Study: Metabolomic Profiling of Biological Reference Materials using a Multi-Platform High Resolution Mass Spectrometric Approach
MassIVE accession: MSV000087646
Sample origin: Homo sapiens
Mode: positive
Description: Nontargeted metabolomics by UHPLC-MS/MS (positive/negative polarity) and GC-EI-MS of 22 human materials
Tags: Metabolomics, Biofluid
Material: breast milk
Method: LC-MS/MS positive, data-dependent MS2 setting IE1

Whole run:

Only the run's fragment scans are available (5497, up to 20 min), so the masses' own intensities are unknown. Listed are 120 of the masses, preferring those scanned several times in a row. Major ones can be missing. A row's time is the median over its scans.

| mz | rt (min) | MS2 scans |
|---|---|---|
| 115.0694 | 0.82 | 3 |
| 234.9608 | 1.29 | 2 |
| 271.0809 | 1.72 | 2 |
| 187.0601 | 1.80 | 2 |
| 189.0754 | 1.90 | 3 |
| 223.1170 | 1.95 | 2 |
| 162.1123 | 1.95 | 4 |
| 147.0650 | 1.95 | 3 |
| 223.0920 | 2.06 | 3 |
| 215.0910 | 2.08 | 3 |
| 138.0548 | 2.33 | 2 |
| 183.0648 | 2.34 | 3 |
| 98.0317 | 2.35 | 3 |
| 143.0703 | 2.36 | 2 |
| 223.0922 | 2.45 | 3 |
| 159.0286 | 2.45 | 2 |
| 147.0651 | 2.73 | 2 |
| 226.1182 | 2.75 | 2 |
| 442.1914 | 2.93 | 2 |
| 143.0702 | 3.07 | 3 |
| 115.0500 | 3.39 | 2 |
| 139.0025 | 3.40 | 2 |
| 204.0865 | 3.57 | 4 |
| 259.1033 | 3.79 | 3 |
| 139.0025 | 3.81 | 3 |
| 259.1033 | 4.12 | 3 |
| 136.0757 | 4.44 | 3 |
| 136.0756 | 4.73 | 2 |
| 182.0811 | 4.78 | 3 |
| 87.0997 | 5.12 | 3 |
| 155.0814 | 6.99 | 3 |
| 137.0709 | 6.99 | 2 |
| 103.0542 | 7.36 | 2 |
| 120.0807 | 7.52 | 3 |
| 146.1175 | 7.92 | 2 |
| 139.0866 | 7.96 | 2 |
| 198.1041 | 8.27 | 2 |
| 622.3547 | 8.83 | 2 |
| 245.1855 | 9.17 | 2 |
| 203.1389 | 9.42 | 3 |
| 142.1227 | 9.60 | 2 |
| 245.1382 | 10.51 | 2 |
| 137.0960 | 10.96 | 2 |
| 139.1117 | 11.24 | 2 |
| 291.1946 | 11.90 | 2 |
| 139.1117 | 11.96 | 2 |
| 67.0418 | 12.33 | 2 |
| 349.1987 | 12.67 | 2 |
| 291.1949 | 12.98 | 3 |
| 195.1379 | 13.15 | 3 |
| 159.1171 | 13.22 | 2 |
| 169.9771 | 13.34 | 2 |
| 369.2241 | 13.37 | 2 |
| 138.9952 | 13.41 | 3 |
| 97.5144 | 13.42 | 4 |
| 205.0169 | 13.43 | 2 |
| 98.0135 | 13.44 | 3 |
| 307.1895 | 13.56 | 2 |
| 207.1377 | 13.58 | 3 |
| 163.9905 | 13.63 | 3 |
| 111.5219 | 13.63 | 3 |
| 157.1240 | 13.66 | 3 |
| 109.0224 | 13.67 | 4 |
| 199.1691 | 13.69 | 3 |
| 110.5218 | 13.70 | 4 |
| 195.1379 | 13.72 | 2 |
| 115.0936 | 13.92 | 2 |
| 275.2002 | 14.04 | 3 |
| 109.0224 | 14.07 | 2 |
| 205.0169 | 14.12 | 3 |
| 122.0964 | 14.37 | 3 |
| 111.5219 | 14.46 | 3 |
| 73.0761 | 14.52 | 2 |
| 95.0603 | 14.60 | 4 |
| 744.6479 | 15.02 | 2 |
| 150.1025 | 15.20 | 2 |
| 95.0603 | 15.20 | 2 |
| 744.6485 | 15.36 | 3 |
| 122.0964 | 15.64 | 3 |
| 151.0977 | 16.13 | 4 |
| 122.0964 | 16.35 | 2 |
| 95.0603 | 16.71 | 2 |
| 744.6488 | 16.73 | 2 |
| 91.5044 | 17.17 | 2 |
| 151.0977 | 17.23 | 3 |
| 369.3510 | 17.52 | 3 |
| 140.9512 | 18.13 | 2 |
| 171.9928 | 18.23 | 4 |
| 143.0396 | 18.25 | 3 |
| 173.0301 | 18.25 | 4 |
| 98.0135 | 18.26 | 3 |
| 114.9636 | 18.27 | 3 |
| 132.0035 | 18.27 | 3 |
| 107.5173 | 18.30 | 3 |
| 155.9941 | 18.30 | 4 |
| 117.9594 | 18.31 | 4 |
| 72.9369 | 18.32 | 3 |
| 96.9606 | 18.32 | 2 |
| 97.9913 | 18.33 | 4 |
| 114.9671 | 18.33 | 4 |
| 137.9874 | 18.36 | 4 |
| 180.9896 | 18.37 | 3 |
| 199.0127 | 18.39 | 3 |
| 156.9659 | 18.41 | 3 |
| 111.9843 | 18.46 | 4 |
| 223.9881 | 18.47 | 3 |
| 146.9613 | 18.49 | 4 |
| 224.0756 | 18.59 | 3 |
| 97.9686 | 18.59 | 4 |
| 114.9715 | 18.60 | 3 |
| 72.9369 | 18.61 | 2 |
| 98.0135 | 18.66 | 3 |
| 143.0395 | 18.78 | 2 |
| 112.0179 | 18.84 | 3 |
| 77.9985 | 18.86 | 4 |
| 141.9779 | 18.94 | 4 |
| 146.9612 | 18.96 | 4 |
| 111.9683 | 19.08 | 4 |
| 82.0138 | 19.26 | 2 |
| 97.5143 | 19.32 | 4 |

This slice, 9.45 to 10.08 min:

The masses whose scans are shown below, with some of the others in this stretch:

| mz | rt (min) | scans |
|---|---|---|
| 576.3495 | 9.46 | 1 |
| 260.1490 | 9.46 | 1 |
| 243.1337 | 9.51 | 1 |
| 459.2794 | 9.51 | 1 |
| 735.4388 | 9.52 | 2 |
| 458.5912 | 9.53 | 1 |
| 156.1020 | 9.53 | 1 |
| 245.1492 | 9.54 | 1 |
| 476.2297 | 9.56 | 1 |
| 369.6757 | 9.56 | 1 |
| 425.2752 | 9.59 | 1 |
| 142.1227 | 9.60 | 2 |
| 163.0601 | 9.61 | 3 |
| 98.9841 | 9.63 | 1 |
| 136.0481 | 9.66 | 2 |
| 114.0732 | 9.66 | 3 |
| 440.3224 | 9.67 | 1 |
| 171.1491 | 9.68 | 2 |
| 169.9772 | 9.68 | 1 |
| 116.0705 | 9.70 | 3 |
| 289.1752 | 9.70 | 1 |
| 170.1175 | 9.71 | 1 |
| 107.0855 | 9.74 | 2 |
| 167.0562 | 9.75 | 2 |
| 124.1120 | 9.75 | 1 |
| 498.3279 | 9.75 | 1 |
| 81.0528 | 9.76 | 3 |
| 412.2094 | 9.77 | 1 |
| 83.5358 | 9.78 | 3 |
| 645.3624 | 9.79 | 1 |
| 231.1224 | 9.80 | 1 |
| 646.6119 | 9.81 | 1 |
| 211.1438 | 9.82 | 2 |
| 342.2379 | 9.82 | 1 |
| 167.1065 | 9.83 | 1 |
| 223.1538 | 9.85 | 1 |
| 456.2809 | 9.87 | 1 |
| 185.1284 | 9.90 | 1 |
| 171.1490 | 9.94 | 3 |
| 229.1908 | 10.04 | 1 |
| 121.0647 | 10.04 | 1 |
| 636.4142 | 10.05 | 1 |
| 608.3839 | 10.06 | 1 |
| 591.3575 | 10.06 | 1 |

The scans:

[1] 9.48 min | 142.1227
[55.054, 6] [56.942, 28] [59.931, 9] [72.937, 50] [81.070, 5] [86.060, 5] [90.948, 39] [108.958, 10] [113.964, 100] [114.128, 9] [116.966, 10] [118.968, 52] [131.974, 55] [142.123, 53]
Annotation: Ion formula probably C8H16NO+. Some main peaks are unassigned, so the spectrum may be mixed.

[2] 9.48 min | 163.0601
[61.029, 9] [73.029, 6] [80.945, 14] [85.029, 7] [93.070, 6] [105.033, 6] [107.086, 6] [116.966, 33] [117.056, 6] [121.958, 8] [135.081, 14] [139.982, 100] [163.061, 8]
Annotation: The ion is C6H11O5+. Another ion of the same compound would help confirm this. Some main peaks are unassigned, so the spectrum may be mixed.

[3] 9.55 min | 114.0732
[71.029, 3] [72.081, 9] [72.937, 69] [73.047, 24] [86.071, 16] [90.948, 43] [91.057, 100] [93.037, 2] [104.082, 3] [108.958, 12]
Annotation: No confident formula. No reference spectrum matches.

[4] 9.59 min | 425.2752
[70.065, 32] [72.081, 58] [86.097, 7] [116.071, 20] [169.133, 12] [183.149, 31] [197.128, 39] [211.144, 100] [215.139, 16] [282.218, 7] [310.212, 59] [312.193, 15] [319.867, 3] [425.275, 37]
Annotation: C21H37N4O5+; most likely C21H36N4O5 as [M+H]+. No structure assigned. Confidence 0.99.
Candidates for C21H36N4O5 [M+H]+, with the chance of each:
  0.11 CC(C)CC(N)C(=O)N1CCCC1C(=O)NC(C(=O)N1CCCC1C(=O)O)C(C)C (in silico)
  0.03 CCC(C)C(N)C(=O)N1CCCC1C(=O)NC(C(=O)N1CCCC1C(=O)O)C(C)C (in silico)
  0.86 none of these
Peaks:
  425.275 C21H37N4O5+ (precursor)
  312.193 C15H26N3O4+
  310.212 C16H28N3O3+
  282.218 C15H28N3O2+
  215.139 C10H19N2O3+
  211.144 C11H19N2O2+
  197.128 C10H17N2O2+
  183.149 C10H19N2O+
  169.133 C9H17N2O+
  116.071 C5H10NO2+
  86.097 C5H12N+
  72.081 C4H10N+
  70.065 C4H8N+

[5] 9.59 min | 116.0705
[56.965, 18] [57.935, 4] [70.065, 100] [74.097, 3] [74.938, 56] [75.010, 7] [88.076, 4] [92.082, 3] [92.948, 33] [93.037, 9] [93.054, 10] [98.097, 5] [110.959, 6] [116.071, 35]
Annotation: Tentatively Proline, O=C(O)C1CCCN1 (C5H9NO2, [M+H]+).

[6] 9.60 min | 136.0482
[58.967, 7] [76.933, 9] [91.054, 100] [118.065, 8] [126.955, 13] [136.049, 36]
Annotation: No confident formula. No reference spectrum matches.

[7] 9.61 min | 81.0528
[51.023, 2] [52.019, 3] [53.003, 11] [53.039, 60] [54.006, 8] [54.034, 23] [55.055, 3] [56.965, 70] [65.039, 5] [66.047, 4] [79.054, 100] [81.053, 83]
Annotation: No confident formula. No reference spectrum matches.

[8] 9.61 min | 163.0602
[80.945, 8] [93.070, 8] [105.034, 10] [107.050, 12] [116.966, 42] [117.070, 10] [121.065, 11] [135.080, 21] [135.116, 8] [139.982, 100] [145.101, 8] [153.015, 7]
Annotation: Ion formula probably C6H11O5+. Another ion of the same compound would help confirm this. Some main peaks are unassigned, so the spectrum may be mixed.

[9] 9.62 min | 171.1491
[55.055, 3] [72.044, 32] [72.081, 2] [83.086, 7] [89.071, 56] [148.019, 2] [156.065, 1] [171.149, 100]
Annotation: C9H19N2O+; most likely C9H18N2O as [M+H]+. No structure assigned. Confidence 0.90.
Candidates for C9H18N2O [M+H]+, with the chance of each:
  0.28 3-Cyclohexyl-1,1-dimethylurea, CN(C)C(=O)NC1CCCCC1
  0.72 none of these
Peaks:
  171.149 C9H19N2O+ (precursor)
  89.071 C3H9N2O+ (loss of C6H10)
  83.086 C6H11+ (loss of C3H8N2O)
  72.044 C3H6NO+ (loss of C6H13N)
  55.055 C4H7+

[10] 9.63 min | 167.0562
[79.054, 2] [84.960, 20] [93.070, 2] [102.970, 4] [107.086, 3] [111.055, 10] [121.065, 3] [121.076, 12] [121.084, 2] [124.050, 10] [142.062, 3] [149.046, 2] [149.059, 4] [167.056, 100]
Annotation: C6H7N4O2+; most likely C6H6N4O2 as [M+H]+. No structure assigned.

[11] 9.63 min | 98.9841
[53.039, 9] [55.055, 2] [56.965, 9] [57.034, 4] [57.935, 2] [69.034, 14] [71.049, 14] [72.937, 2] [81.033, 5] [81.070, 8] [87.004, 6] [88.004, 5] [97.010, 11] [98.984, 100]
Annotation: No confident formula. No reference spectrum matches.

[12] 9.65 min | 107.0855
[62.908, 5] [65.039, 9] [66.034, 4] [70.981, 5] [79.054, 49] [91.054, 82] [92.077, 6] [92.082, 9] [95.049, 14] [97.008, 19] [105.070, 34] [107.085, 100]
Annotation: The ion is C8H11+. Confidence 1.00.
Candidates for C8H12O [M+H-H2O]+, with the chance of each:
  0.07 2,5-dimethylcyclohexa-2,4-dien-1-ol, CC1=CC=C(C)C(O)C1
  0.06 1,5-dimethylcyclohexa-2,4-dien-1-ol, CC1=CC=CC(C)(O)C1
  0.05 1,4-dimethylcyclohexa-2,4-dien-1-ol, CC1=CCC(C)(O)C=C1
  0.82 none of these
Peaks:
  107.085 C8H11+ (precursor)
  91.054 C7H7+ (loss of CH4)
  79.054 C6H7+ (loss of C2H4)
  65.039 C5H5+ (loss of C3H6)

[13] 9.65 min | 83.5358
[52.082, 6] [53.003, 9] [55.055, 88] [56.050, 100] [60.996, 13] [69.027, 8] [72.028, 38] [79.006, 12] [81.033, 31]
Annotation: No confident formula. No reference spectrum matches.

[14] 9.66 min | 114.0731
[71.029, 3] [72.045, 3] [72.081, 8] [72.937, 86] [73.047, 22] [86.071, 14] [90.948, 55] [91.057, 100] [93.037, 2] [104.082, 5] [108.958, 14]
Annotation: No confident formula. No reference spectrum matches.

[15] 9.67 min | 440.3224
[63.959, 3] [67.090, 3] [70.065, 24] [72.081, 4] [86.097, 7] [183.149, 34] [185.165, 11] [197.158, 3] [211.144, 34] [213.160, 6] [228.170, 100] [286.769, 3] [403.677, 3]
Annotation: Ion formula probably C22H42N5O4+. Confidence 0.81.
Peaks:
  228.170 C11H22N3O2+
  213.160 C11H21N2O2+
  211.144 C11H19N2O2+
  185.165 C10H21N2O+
  183.149 C10H19N2O+
  86.097 C5H12N+
  70.065 C4H8N+

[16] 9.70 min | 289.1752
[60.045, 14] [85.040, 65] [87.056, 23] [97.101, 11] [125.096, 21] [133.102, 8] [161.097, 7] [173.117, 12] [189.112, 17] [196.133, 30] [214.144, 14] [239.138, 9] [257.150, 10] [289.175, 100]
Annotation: C13H25N2O5+; most likely C13H24N2O5 as [M+H]+. No structure assigned. A better scan would help confirm this. Confidence 0.79.
Peaks:
  289.175 C13H25N2O5+ (precursor)
  257.150 C12H21N2O4+ (loss of CH4O)
  239.138 C12H19N2O3+
  214.144 C11H20NO3+ (loss of C2H5NO2)
  196.133 C11H18NO2+ (loss of C2H7NO3)
  189.112 C9H17O4+
  173.117 C9H17O3+
  161.097 C11H13O+
  133.102 C10H13+
  125.096 C8H13O+
  97.101 C7H13+
  87.056 C3H7N2O+
  85.040 C3H5N2O+
  60.045 C2H6NO+

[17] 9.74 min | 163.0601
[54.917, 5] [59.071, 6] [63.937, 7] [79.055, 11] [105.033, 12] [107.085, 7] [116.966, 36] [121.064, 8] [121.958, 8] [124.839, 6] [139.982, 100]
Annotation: Ion formula probably C6H11O5+. Another ion of the same compound would help confirm this. Some main peaks are unassigned, so the spectrum may be mixed.

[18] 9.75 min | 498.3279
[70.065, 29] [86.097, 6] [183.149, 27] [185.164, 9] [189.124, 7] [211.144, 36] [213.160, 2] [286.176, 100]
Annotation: C24H44N5O6+; most likely C24H43N5O6 as [M+H]+. No structure assigned. Confidence 0.98. Class: Polypeptides.
Candidates for C24H43N5O6 [M+H]+, with the chance of each:
  0.07 CC(C)CC(N)C(=O)NC(C(=O)N1CCCC1C(=O)NC(CC(C)C)C(=O)NCC(=O)O)C(C)C (in silico)
  0.03 CCC(C)C(N)C(=O)NC(C(=O)N1CCCC1C(=O)NC(CC(C)C)C(=O)NCC(=O)O)C(C)C (in silico)
  0.90 none of these
Peaks:
  286.176 C13H24N3O4+
  211.144 C11H19N2O2+
  189.124 C8H17N2O3+
  185.164 C10H21N2O+
  183.149 C10H19N2O+
  86.097 C5H12N+
  70.065 C4H8N+

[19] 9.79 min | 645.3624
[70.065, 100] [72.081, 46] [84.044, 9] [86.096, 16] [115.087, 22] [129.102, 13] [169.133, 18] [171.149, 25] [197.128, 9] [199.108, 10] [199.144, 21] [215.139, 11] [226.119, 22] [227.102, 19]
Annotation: Small ions: 171.149 C9H19N2O+, 169.133 C9H17N2O+, 129.102 C6H13N2O+, 115.087 C5H11N2O+, 86.096 C5H12N+, 84.044 C4H6NO+, 72.081 C4H10N+, 70.065 C4H8N+. Possible markers: 86.096 (leucine or isoleucine immonium), 70.065 (proline immonium). No confident formula. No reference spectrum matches.

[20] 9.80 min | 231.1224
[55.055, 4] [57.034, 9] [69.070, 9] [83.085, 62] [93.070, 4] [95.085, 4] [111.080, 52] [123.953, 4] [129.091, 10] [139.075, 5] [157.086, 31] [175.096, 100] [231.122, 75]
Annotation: The ion is C11H19O5+. Confidence 0.99.
Candidates for C11H18O5 [M+H]+, with the chance of each:
  0.24 8-(oxiran-2-ylmethoxy)-8-oxooctanoic acid, O=C(O)CCCCCCC(=O)OCC1CO1
  0.03 O=C1CCCCCCC(=O)OC(CO)CO1 (in silico)
  0.73 none of these
Peaks:
  231.122 C11H19O5+ (precursor)
  175.096 C8H15O4+ (loss of C3H4O)
  157.086 C8H13O3+ (loss of C3H6O2)
  139.075 C8H11O2+ (loss of C3H8O3)
  129.091 C7H13O2+
  111.080 C7H11O+
  95.085 C7H11+
  83.085 C6H11+
  69.070 C5H9+
  57.034 C3H5O+

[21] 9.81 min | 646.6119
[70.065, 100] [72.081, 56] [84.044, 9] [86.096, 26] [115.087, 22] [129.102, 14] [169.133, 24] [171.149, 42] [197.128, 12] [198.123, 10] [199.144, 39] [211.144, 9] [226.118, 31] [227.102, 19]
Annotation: Small ions: 171.149 C9H19N2O+, 169.133 C9H17N2O+, 129.102 C6H13N2O+, 115.087 C5H11N2O+, 86.096 C5H12N+, 84.044 C4H6NO+, 72.081 C4H10N+, 70.065 C4H8N+. Possible markers: 86.096 (leucine or isoleucine immonium), 70.065 (proline immonium). No confident formula. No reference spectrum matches.

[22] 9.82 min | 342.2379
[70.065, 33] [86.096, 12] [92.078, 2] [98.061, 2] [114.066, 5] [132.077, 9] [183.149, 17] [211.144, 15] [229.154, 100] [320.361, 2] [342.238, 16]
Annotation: [M+H]+ of diprotin A (C17H31N3O4); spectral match. CCC(C)C(N)C(=O)N1CCCC1C(=O)NC(C(=O)O)C(C)CC No standard was run, so an isomer is possible.
Peaks:
  342.238 C17H32N3O4+ (precursor)
  229.154 C11H21N2O3+
  211.144 C11H19N2O2+
  183.149 C10H19N2O+
  98.061 C5H8NO+
  86.096 C5H12N+
  70.065 C4H8N+

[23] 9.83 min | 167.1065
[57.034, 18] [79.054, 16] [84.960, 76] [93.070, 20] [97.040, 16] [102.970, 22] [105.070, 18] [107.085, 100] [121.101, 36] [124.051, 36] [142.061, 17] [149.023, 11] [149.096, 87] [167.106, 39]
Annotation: The ion is C10H15O2+. Confidence 1.00.
Peaks:
  167.106 C10H15O2+ (precursor)
  149.096 C10H13O+ (loss of H2O)
  121.101 C9H13+ (loss of CH2O2)
  107.085 C8H11+ (loss of C2H4O2)
  105.070 C8H9+ (loss of C2H6O2)
  93.070 C7H9+ (loss of C3H6O2)
  79.054 C6H7+ (loss of C4H8O2)
  57.034 C3H5O+

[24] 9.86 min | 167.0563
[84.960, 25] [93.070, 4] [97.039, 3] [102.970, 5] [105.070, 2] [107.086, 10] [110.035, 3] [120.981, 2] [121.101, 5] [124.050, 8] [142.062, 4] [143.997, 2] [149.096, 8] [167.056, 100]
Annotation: C6H7N4O2+; most likely C6H6N4O2 as [M+H]+. No structure assigned.

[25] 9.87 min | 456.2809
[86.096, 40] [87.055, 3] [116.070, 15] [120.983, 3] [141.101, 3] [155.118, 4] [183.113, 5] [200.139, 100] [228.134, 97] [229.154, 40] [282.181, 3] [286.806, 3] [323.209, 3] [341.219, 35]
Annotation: C21H38N5O6+; most likely C21H37N5O6 as [M+H]+. No structure assigned. Confidence 0.99.
Peaks:
  341.219 C16H29N4O4+
  229.154 C11H21N2O3+
  228.134 C10H18N3O3+
  200.139 C9H18N3O2+
  183.113 C9H15N2O2+
  155.118 C8H15N2O+
  116.070 C5H10NO2+
  86.096 C5H12N+

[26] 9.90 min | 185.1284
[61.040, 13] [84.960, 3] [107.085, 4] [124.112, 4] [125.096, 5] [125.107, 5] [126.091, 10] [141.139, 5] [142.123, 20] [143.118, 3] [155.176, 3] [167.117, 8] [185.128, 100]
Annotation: The ion is C9H17N2O2+. Confidence 1.00. Class: Organic carbonic acids and derivatives.
Peaks:
  185.128 C9H17N2O2+ (precursor)
  167.117 C9H15N2O+ (loss of H2O)
  143.118 C7H15N2O+ (loss of C2H2O)
  142.123 C8H16NO+ (loss of HNCO)
  141.139 C8H17N2+ (loss of CO2)
  126.091 C7H12NO+ (loss of C2H5NO)
  125.107 C7H13N2+ (loss of C2H4O2)
  125.096 C8H13O+ (loss of CH4N2O)
  124.112 C8H14N+ (loss of CH3NO2)
  107.085 C8H11+ (loss of CH6N2O2)

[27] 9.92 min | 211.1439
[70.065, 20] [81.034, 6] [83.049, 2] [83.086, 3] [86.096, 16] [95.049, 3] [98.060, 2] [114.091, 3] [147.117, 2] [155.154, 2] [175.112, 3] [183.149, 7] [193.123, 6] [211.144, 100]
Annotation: Formula C11H18N2O2, ion [M+H]+. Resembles Cyclo(proline-leucine) (CC(C)CC1N=C(O)C2CCCN2C1=O) but not peak for peak; possibly an isomer. (Organic acids and derivatives > Carboxylic acids and derivatives).
Peaks:
  211.144 C11H19N2O2+ (precursor)
  183.149 C10H19N2O+ (loss of CO)
  155.154 C9H19N2+ (loss of C2O2)
  114.091 C6H12NO+ (loss of C5H7NO)
  98.060 C5H8NO+
  86.096 C5H12N+
  70.065 C4H8N+

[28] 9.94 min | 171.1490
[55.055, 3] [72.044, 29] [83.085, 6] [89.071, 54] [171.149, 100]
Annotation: C9H19N2O+; most likely C9H18N2O as [M+H]+. No structure assigned. Confidence 0.90.
Candidates for C9H18N2O [M+H]+, with the chance of each:
  0.28 3-Cyclohexyl-1,1-dimethylurea, CN(C)C(=O)NC1CCCCC1
  0.72 none of these
Peaks:
  171.149 C9H19N2O+ (precursor)
  89.071 C3H9N2O+ (loss of C6H10)
  83.085 C6H11+ (loss of C3H8N2O)
  72.044 C3H6NO+ (loss of C6H13N)
  55.055 C4H7+

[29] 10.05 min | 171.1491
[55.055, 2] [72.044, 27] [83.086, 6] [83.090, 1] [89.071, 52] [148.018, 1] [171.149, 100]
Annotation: C9H19N2O+; most likely C9H18N2O as [M+H]+. No structure assigned. Confidence 0.90.
Candidates for C9H18N2O [M+H]+, with the chance of each:
  0.28 3-Cyclohexyl-1,1-dimethylurea, CN(C)C(=O)NC1CCCCC1
  0.72 none of these
Peaks:
  171.149 C9H19N2O+ (precursor)
  89.071 C3H9N2O+ (loss of C6H10)
  83.086 C6H11+ (loss of C3H8N2O)
  72.044 C3H6NO+ (loss of C6H13N)

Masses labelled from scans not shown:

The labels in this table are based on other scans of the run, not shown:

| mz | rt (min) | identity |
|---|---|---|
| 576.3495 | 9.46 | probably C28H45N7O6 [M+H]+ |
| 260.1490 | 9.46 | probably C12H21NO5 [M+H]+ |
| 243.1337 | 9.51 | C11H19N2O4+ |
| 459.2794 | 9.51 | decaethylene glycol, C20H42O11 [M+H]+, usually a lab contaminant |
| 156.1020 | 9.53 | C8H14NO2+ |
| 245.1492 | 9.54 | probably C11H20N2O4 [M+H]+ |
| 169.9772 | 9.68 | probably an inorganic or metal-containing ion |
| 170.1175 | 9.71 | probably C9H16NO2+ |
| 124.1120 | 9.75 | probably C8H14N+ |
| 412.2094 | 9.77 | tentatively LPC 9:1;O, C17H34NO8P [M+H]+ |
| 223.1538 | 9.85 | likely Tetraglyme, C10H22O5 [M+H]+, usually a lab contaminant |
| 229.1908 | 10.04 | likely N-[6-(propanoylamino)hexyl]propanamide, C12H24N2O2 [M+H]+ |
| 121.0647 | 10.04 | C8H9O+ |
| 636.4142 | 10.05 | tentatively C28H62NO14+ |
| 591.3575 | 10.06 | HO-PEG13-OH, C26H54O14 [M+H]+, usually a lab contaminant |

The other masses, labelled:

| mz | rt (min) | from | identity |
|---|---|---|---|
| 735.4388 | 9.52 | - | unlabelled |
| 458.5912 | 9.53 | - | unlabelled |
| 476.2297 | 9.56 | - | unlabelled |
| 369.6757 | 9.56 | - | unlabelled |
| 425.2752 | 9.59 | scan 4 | probably C21H36N4O5 [M+H]+ |
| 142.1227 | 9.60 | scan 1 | tentatively C8H16NO+ (the spectrum may be mixed) |
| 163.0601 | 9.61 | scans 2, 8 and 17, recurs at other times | probably C6H11O5+ (the spectrum may be mixed) (perhaps background, or a peak's tail) |
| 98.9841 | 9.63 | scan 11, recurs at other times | unlabelled (perhaps background, or a peak's tail) |
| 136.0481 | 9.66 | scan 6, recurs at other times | unlabelled (perhaps background, or a peak's tail) |
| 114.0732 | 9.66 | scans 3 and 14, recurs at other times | unlabelled (perhaps background, or a peak's tail) |
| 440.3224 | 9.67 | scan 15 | tentatively C22H42N5O4+ |
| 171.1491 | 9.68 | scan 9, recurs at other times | probably C9H18N2O [M+H]+ (perhaps background, or a peak's tail) |
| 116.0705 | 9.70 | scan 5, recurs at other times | tentatively Proline, C5H9NO2 [M+H]+ (perhaps background, or a peak's tail) |
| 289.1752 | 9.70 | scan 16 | probably C13H24N2O5 [M+H]+ |
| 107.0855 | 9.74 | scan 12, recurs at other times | C8H11+ (perhaps background, or a peak's tail) |
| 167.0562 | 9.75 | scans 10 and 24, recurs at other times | probably C6H6N4O2 [M+H]+ (perhaps background, or a peak's tail) |
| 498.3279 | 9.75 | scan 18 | probably C24H43N5O6 [M+H]+ |
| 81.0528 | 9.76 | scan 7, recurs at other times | unlabelled (perhaps background, or a peak's tail) |
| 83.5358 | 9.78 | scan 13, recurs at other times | unlabelled (perhaps background, or a peak's tail) |
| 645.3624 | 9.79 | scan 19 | unlabelled |
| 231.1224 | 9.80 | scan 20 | C11H19O5+ |
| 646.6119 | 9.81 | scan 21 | unlabelled |
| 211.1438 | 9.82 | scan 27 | tentatively Cyclo(proline-leucine) or an isomer, C11H18N2O2 [M+H]+ |
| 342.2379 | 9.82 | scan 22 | putatively diprotin A or an isomer, C17H31N3O4 [M+H]+ |
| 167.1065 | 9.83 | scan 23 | C10H15O2+ |
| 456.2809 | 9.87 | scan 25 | probably C21H37N5O6 [M+H]+ |
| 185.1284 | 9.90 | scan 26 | C9H17N2O2+ |
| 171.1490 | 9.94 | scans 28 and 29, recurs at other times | probably C9H18N2O [M+H]+ (perhaps background, or a peak's tail) |
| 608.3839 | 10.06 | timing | probably [M+NH4]+ of the molecule that gives 591.3575 (HO-PEG13-OH), usually a lab contaminant |

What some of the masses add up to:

- At 10.06 min, 2 masses probably come from one molecule, HO-PEG13-OH (C26H54O14), usually a lab contaminant: 591.3575 [M+H]+ and 608.3839 [M+NH4]+.